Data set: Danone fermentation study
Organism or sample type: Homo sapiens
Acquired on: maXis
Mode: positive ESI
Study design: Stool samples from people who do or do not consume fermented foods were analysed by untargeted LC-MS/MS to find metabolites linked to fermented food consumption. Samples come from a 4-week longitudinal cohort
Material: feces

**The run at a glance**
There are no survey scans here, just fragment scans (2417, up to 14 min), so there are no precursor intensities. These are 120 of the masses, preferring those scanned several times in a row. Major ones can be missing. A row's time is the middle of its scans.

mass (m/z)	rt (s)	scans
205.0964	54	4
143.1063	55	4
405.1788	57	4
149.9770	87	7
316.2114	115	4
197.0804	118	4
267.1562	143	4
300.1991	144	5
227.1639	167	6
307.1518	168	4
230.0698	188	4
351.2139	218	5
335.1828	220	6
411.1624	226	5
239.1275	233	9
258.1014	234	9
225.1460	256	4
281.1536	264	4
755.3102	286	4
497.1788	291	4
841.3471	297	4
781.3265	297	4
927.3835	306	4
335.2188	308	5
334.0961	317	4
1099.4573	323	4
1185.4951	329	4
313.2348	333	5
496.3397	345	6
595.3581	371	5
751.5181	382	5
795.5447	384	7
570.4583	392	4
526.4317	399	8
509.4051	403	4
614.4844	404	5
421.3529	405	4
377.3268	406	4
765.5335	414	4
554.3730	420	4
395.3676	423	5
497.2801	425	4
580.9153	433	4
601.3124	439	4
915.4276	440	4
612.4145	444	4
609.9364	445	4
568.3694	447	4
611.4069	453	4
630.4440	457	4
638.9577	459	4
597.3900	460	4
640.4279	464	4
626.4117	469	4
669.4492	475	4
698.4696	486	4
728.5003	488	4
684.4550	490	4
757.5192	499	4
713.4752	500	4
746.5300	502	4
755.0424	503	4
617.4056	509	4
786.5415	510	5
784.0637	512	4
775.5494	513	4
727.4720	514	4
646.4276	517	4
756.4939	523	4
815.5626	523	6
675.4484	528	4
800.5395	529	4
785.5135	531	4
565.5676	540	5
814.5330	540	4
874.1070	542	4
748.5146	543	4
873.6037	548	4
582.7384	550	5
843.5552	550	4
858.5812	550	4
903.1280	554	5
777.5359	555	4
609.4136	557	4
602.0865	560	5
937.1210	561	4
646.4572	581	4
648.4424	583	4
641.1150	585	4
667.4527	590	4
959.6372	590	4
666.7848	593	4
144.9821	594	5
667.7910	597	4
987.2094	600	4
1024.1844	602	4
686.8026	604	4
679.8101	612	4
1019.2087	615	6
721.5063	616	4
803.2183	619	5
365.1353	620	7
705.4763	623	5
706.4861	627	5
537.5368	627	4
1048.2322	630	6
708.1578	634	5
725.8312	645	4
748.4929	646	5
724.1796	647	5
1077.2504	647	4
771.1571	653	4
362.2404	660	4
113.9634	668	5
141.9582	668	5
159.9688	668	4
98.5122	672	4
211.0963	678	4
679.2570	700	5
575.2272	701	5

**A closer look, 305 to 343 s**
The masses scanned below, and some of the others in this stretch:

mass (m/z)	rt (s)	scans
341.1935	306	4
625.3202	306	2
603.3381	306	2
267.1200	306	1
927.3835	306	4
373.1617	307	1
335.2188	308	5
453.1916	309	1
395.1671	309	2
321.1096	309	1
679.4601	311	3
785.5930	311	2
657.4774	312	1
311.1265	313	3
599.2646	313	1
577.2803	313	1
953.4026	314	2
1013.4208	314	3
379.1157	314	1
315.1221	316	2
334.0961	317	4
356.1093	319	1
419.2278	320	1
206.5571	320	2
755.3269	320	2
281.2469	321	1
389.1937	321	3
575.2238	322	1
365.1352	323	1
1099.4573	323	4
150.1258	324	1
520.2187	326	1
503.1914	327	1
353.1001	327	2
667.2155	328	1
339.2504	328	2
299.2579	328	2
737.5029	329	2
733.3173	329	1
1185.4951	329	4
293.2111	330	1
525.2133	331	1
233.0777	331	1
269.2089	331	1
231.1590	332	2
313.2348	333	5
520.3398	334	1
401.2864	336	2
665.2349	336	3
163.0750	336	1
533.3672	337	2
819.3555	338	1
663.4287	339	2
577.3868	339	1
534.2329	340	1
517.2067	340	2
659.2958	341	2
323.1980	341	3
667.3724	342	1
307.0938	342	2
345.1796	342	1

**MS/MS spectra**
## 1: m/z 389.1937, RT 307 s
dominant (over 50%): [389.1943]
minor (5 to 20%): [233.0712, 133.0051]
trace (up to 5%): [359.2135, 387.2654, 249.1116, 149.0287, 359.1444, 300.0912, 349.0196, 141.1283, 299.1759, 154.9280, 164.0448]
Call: Best ion formula, uncertain: C20H30NaO6+.

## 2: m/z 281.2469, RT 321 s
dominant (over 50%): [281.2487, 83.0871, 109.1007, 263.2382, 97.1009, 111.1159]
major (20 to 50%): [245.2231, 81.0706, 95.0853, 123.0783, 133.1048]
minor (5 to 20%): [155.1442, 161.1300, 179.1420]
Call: The ion is C18H33O2+.

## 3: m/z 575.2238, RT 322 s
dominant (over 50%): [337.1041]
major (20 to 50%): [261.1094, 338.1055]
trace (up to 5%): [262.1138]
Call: Best ion formula, uncertain: C31H36NaO9+. Confidence 0.60.
Fragment ions: 337.1041 = C18H18NaO5+; 261.1094 = C13H18NaO4+

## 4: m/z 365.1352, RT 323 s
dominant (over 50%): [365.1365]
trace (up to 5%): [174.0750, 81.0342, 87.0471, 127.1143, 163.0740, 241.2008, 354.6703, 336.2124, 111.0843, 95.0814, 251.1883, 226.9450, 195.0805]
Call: Best ion formula, uncertain: C20H22NaO5+. This scan alone may not settle the call.

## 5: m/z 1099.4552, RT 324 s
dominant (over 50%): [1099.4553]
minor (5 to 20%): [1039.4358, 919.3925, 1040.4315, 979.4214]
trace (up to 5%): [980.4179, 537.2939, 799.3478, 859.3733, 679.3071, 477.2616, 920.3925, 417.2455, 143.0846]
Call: Precursor loses C2H4O2 to 1039.4358, C6H12O6 to 919.3925. Small ions: 143.0846 C11H11+.

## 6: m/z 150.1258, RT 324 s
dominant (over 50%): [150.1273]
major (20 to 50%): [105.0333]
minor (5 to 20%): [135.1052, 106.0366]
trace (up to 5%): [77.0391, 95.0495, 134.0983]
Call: No annotation.

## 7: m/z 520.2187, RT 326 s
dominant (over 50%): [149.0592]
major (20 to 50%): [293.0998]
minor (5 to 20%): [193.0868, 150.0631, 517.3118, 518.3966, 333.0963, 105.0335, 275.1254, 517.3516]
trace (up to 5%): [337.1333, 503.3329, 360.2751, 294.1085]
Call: Best ion formula, uncertain: C26H34NO10+. This scan alone may not settle the call. Confidence 0.79.
Fragment ions: 333.0963 = C17H17O7+; 193.0868 = C11H13O3+; 149.0592 = C9H9O2+; 105.0335 = C7H5O+

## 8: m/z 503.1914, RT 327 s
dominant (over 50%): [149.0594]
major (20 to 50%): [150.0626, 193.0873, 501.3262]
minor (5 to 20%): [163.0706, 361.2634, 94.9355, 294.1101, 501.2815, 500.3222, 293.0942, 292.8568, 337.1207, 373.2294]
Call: Best ion formula, uncertain: C26H31O10+. This scan alone may not settle the call.

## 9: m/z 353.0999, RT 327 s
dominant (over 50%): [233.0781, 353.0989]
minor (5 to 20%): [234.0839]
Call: C18H18NaO6+; most likely C18H18O6 as [M+Na]+. No structure assigned. This scan alone may not settle the call. Confidence 0.91.
Fragment ions: 353.0989 = C18H18NaO6+ precursor; 233.0781 = C11H14NaO4+
Candidates for C18H18O6 [M+Na]+, with the chance of each: 4-(2-hydroxybenzoyl)oxybutyl 2-hydroxybenzoate, O=C(OCCCCOC(=O)c1ccccc1O)c1ccccc1O (in silico) 14%; 3-(2-hydroxybenzoyl)oxybutyl 2-hydroxybenzoate, CC(CCOC(=O)c1ccccc1O)OC(=O)c1ccccc1O 5%; other 81%

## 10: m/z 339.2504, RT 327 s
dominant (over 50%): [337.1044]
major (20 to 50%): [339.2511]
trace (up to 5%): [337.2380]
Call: Best ion formula, uncertain: C18H36NaO4+. Some main peaks are unassigned, so the spectrum may be mixed.

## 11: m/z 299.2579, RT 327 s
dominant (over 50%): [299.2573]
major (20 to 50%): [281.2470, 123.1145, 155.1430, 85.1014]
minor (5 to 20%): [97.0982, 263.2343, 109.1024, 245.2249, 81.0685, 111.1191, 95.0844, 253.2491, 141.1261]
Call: The ion is C18H35O3+.

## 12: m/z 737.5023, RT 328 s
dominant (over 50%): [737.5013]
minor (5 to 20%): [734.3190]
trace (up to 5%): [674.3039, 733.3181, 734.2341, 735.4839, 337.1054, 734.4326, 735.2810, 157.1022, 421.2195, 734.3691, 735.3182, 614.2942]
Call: The ion is C36H74NaO13+. Another ion of the same compound would help confirm this.

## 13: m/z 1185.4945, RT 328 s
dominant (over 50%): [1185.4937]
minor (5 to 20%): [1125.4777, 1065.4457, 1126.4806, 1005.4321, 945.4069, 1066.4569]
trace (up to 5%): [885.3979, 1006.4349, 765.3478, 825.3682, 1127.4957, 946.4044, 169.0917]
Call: Precursor loses C6H12O6 to 1005.4321.

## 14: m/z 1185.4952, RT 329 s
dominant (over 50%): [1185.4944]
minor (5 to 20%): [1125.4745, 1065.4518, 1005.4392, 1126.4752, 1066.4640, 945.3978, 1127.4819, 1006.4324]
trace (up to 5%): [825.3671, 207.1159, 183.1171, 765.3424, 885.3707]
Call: Precursor loses C2H4O2 to 1125.4745.

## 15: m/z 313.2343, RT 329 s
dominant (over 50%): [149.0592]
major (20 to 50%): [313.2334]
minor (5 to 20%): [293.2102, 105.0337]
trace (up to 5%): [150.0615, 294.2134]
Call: Best ion formula, uncertain: C16H34NaO4+. Another ion of the same compound would help confirm this.

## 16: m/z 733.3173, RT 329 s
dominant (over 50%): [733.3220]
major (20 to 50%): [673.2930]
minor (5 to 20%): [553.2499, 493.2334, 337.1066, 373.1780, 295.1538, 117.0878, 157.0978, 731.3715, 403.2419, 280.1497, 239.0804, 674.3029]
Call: Precursor loses C2H4O2 to 673.2930.

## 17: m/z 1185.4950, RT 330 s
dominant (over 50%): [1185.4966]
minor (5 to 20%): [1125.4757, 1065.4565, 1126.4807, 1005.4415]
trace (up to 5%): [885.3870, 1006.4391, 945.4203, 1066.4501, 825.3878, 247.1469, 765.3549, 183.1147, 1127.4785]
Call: Precursor loses C2H4O2 to 1125.4757.

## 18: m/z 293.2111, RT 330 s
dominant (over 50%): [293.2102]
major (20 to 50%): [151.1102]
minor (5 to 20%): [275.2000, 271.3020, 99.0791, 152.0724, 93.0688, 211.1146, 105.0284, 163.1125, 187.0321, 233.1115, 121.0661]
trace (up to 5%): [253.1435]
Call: Best ion formula, uncertain: C18H29O3+.

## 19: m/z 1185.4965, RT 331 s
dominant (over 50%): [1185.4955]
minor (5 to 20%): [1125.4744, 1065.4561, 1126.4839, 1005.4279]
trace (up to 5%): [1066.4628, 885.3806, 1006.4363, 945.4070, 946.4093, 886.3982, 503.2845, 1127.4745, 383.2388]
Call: Precursor loses C2H4O2 to 1125.4744, C6H12O6 to 1005.4279.

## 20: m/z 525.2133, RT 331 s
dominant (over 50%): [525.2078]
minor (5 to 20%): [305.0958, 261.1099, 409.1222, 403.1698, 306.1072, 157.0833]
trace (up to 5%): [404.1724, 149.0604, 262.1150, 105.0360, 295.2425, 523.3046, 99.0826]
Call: Unknown.

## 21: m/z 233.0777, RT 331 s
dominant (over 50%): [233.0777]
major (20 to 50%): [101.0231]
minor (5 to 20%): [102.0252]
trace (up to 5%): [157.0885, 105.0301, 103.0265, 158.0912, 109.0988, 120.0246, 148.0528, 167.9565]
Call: Best ion formula, uncertain: C11H14NaO4+. This scan alone may not settle the call. Confidence 0.75.
Fragment ions: 233.0777 = C11H14NaO4+ precursor; 105.0301 = C5H6NaO+; 101.0231 = C4H5O3+

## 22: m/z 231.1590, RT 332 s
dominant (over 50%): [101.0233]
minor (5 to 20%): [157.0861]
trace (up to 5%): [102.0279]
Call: [M+H]+ of C12H22O4, probably Dibutyl succinate, CCCCOC(=O)CCC(=O)OCCCC. Confidence 0.82. Likely class: Fatty Acyls.
Fragment ions: 157.0861 = C8H13O3+ (*C(=O)CCC(=O)OCCCC); 101.0233 = C4H5O3+
Candidates for C12H22O4 [M+H]+, with the chance of each: Dibutyl succinate, CCCCOC(=O)CCC(=O)OCCCC 82%; other 18%

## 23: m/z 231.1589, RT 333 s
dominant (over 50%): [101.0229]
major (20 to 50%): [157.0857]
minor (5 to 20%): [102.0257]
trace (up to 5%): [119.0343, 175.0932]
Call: [M+H]+ of C12H22O4, probably Dibutyl succinate, CCCCOC(=O)CCC(=O)OCCCC. Confidence 0.82. Likely class: Fatty Acyls.
Fragment ions: 157.0857 = C8H13O3+ (*C(=O)CCC(=O)OCCCC); 119.0343 = C4H7O4+; 101.0229 = C4H5O3+
Candidates for C12H22O4 [M+H]+, with the chance of each: Dibutyl succinate, CCCCOC(=O)CCC(=O)OCCCC 82%; other 18%

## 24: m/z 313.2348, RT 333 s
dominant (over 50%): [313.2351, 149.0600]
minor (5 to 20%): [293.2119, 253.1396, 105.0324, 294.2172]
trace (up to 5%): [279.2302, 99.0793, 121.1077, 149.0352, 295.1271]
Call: The ion is C16H34NaO4+. Another ion of the same compound would help confirm this.

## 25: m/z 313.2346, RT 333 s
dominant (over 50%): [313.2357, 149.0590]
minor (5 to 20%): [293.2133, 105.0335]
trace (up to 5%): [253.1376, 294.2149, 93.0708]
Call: Best ion formula, uncertain: C16H34NaO4+. Another ion of the same compound would help confirm this.

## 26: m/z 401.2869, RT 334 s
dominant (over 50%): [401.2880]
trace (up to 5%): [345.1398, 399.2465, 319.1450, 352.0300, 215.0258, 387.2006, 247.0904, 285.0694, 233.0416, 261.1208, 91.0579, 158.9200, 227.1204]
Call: Best ion formula, uncertain: C20H42NaO6+. Another ion of the same compound would help confirm this.

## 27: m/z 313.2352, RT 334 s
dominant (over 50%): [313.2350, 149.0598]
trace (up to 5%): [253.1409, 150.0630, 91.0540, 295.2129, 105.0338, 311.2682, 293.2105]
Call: Best ion formula, uncertain: C18H33O4+. This scan alone may not settle the call. Confidence 0.74.
Fragment ions: 313.2350 = C18H33O4+ precursor; 149.0598 = C9H9O2+

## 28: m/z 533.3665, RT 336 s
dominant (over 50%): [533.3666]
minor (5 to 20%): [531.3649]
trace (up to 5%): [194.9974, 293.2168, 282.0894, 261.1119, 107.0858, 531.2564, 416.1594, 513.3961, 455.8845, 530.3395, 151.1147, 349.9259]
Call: Small ions: 107.0858 C8H11+.

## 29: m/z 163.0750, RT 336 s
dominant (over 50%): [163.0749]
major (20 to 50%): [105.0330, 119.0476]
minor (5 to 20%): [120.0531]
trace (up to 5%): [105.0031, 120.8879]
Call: C10H11O2+; most likely C10H10O2 as [M+H]+. No structure assigned.

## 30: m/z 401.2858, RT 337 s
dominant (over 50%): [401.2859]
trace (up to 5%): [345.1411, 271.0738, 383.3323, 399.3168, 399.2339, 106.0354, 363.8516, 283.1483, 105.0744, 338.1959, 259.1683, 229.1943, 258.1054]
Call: Unknown.

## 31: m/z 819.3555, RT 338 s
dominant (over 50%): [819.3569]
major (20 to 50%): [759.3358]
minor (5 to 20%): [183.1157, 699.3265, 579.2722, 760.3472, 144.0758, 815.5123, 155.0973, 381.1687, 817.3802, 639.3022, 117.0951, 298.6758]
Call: Precursor loses C2H4O2 to 759.3358. Small ions: 144.0758 C5H10N3O2+.

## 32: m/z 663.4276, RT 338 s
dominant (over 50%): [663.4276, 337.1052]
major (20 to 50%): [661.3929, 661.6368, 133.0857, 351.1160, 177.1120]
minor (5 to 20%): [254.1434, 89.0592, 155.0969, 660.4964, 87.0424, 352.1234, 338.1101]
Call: Small ions: 89.0592 C4H9O2+. Possible markers: 89.0592 (polyethylene glycol unit).

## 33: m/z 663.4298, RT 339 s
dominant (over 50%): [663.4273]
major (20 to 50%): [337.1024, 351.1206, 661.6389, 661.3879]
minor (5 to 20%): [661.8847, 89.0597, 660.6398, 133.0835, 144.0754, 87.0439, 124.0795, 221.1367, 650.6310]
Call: Small ions: 89.0597 C4H9O2+, 87.0439 C4H7O2+. Possible markers: 89.0597 (polyethylene glycol unit).

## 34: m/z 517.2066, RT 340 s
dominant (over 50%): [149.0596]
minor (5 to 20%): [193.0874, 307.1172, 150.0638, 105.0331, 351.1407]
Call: Best ion formula, uncertain: C27H33O10+. This scan alone may not settle the call. Confidence 0.78.
Fragment ions: 307.1172 = C16H19O6+; 149.0596 = C9H9O2+; 105.0331 = C7H5O+

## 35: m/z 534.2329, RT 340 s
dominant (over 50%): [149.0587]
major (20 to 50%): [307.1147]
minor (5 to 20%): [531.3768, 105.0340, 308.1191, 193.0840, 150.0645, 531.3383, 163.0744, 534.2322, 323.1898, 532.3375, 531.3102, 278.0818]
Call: C27H36NO10+; most likely C27H32O10 as [M+NH4]+. No structure assigned. Confidence 0.89. Likely class: Benzene and substituted derivatives. This scan alone may not settle the call.
Fragment ions: 534.2322 = C27H36NO10+ precursor; 278.0818 = C17H12NO3+; 163.0744 = C10H11O2+; 149.0587 = C9H9O2+; 105.0340 = C7H5O+
Candidates for C27H32O10 [M+NH4]+, with the chance of each: O=C(CCCC(=O)OCCOCCOC(=O)c1ccccc1)OCCOCCOC(=O)c1ccccc1 (in silico) 16%; other 84%

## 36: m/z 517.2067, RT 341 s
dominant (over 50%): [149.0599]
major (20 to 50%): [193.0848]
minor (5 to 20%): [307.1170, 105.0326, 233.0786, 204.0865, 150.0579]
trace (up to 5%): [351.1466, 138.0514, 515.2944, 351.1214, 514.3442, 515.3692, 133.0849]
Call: Comes out with scan 35, and the two masses fit one molecule, C27H32O10, as [M+NH4]+ there and [M+H]+ here. The ion is then C27H33O10+.
Fragment ions: 351.1214 = C21H19O5+; 307.1170 = C16H19O6+; 193.0848 = C11H13O3+; 149.0599 = C9H9O2+; 105.0326 = C7H5O+

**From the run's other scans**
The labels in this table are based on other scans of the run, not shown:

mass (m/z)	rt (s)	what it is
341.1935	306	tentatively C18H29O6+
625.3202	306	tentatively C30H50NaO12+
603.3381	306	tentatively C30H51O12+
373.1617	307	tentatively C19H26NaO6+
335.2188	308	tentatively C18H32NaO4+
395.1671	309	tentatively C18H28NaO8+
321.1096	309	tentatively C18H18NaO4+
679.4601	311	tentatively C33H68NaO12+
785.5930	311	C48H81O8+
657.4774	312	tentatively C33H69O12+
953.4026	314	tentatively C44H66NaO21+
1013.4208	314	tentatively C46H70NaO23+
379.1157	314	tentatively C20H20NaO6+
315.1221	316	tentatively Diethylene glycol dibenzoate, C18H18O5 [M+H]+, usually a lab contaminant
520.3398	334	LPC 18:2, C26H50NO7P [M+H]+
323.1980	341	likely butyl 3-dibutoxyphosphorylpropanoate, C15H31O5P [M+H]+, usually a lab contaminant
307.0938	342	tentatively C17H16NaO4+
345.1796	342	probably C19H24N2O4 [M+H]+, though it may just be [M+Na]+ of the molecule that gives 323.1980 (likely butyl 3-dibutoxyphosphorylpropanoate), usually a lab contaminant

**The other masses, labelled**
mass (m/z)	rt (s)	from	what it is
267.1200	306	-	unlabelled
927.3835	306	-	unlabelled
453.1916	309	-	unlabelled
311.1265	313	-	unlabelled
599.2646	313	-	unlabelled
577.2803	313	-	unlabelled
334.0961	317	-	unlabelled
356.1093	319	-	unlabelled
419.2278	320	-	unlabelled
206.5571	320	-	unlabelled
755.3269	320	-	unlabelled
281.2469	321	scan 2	probably C18H33O2+
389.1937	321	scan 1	tentatively C20H30NaO6+
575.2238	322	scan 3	tentatively C31H36NaO9+
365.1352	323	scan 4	tentatively C20H22NaO5+
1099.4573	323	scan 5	unlabelled
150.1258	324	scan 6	unlabelled
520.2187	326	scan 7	tentatively C26H34NO10+
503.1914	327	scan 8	tentatively C26H31O10+
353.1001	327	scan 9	probably C18H18O6 [M+Na]+
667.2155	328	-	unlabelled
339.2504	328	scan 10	tentatively C18H36NaO4+ (the spectrum may be mixed)
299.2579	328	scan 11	probably C18H35O3+
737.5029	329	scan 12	probably C36H74NaO13+
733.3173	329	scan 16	unlabelled
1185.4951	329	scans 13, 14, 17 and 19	unlabelled
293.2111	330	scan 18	tentatively C18H29O3+
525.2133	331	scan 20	unlabelled
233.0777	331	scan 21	tentatively C11H14NaO4+
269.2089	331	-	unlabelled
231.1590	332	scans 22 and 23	likely Dibutyl succinate, C12H22O4 [M+H]+, usually a lab contaminant
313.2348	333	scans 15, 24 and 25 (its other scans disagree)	tentatively C16H34NaO4+
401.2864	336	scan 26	tentatively C20H42NaO6+
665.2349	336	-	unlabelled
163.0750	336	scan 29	probably C10H10O2 [M+H]+
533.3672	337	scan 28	unlabelled
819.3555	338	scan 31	unlabelled
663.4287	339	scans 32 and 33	unlabelled
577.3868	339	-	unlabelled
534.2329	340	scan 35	probably C27H32O10 [M+NH4]+
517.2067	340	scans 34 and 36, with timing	probably [M+H]+ of the molecule that gives 534.2329 (C27H32O10)
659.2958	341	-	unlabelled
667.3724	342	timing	probably [2M+Na]+ of the molecule that gives 323.1980 (likely butyl 3-dibutoxyphosphorylpropanoate), usually a lab contaminant

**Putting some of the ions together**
- At 340 s, 2 masses probably come from one molecule, C27H32O10: 534.2329 [M+NH4]+ and 517.2067 [M+H]+.
- At 341 s, 2 masses probably come from one molecule, likely butyl 3-dibutoxyphosphorylpropanoate (C15H31O5P), usually a lab contaminant: 323.1980 [M+H]+ and 667.3724 [2M+Na]+.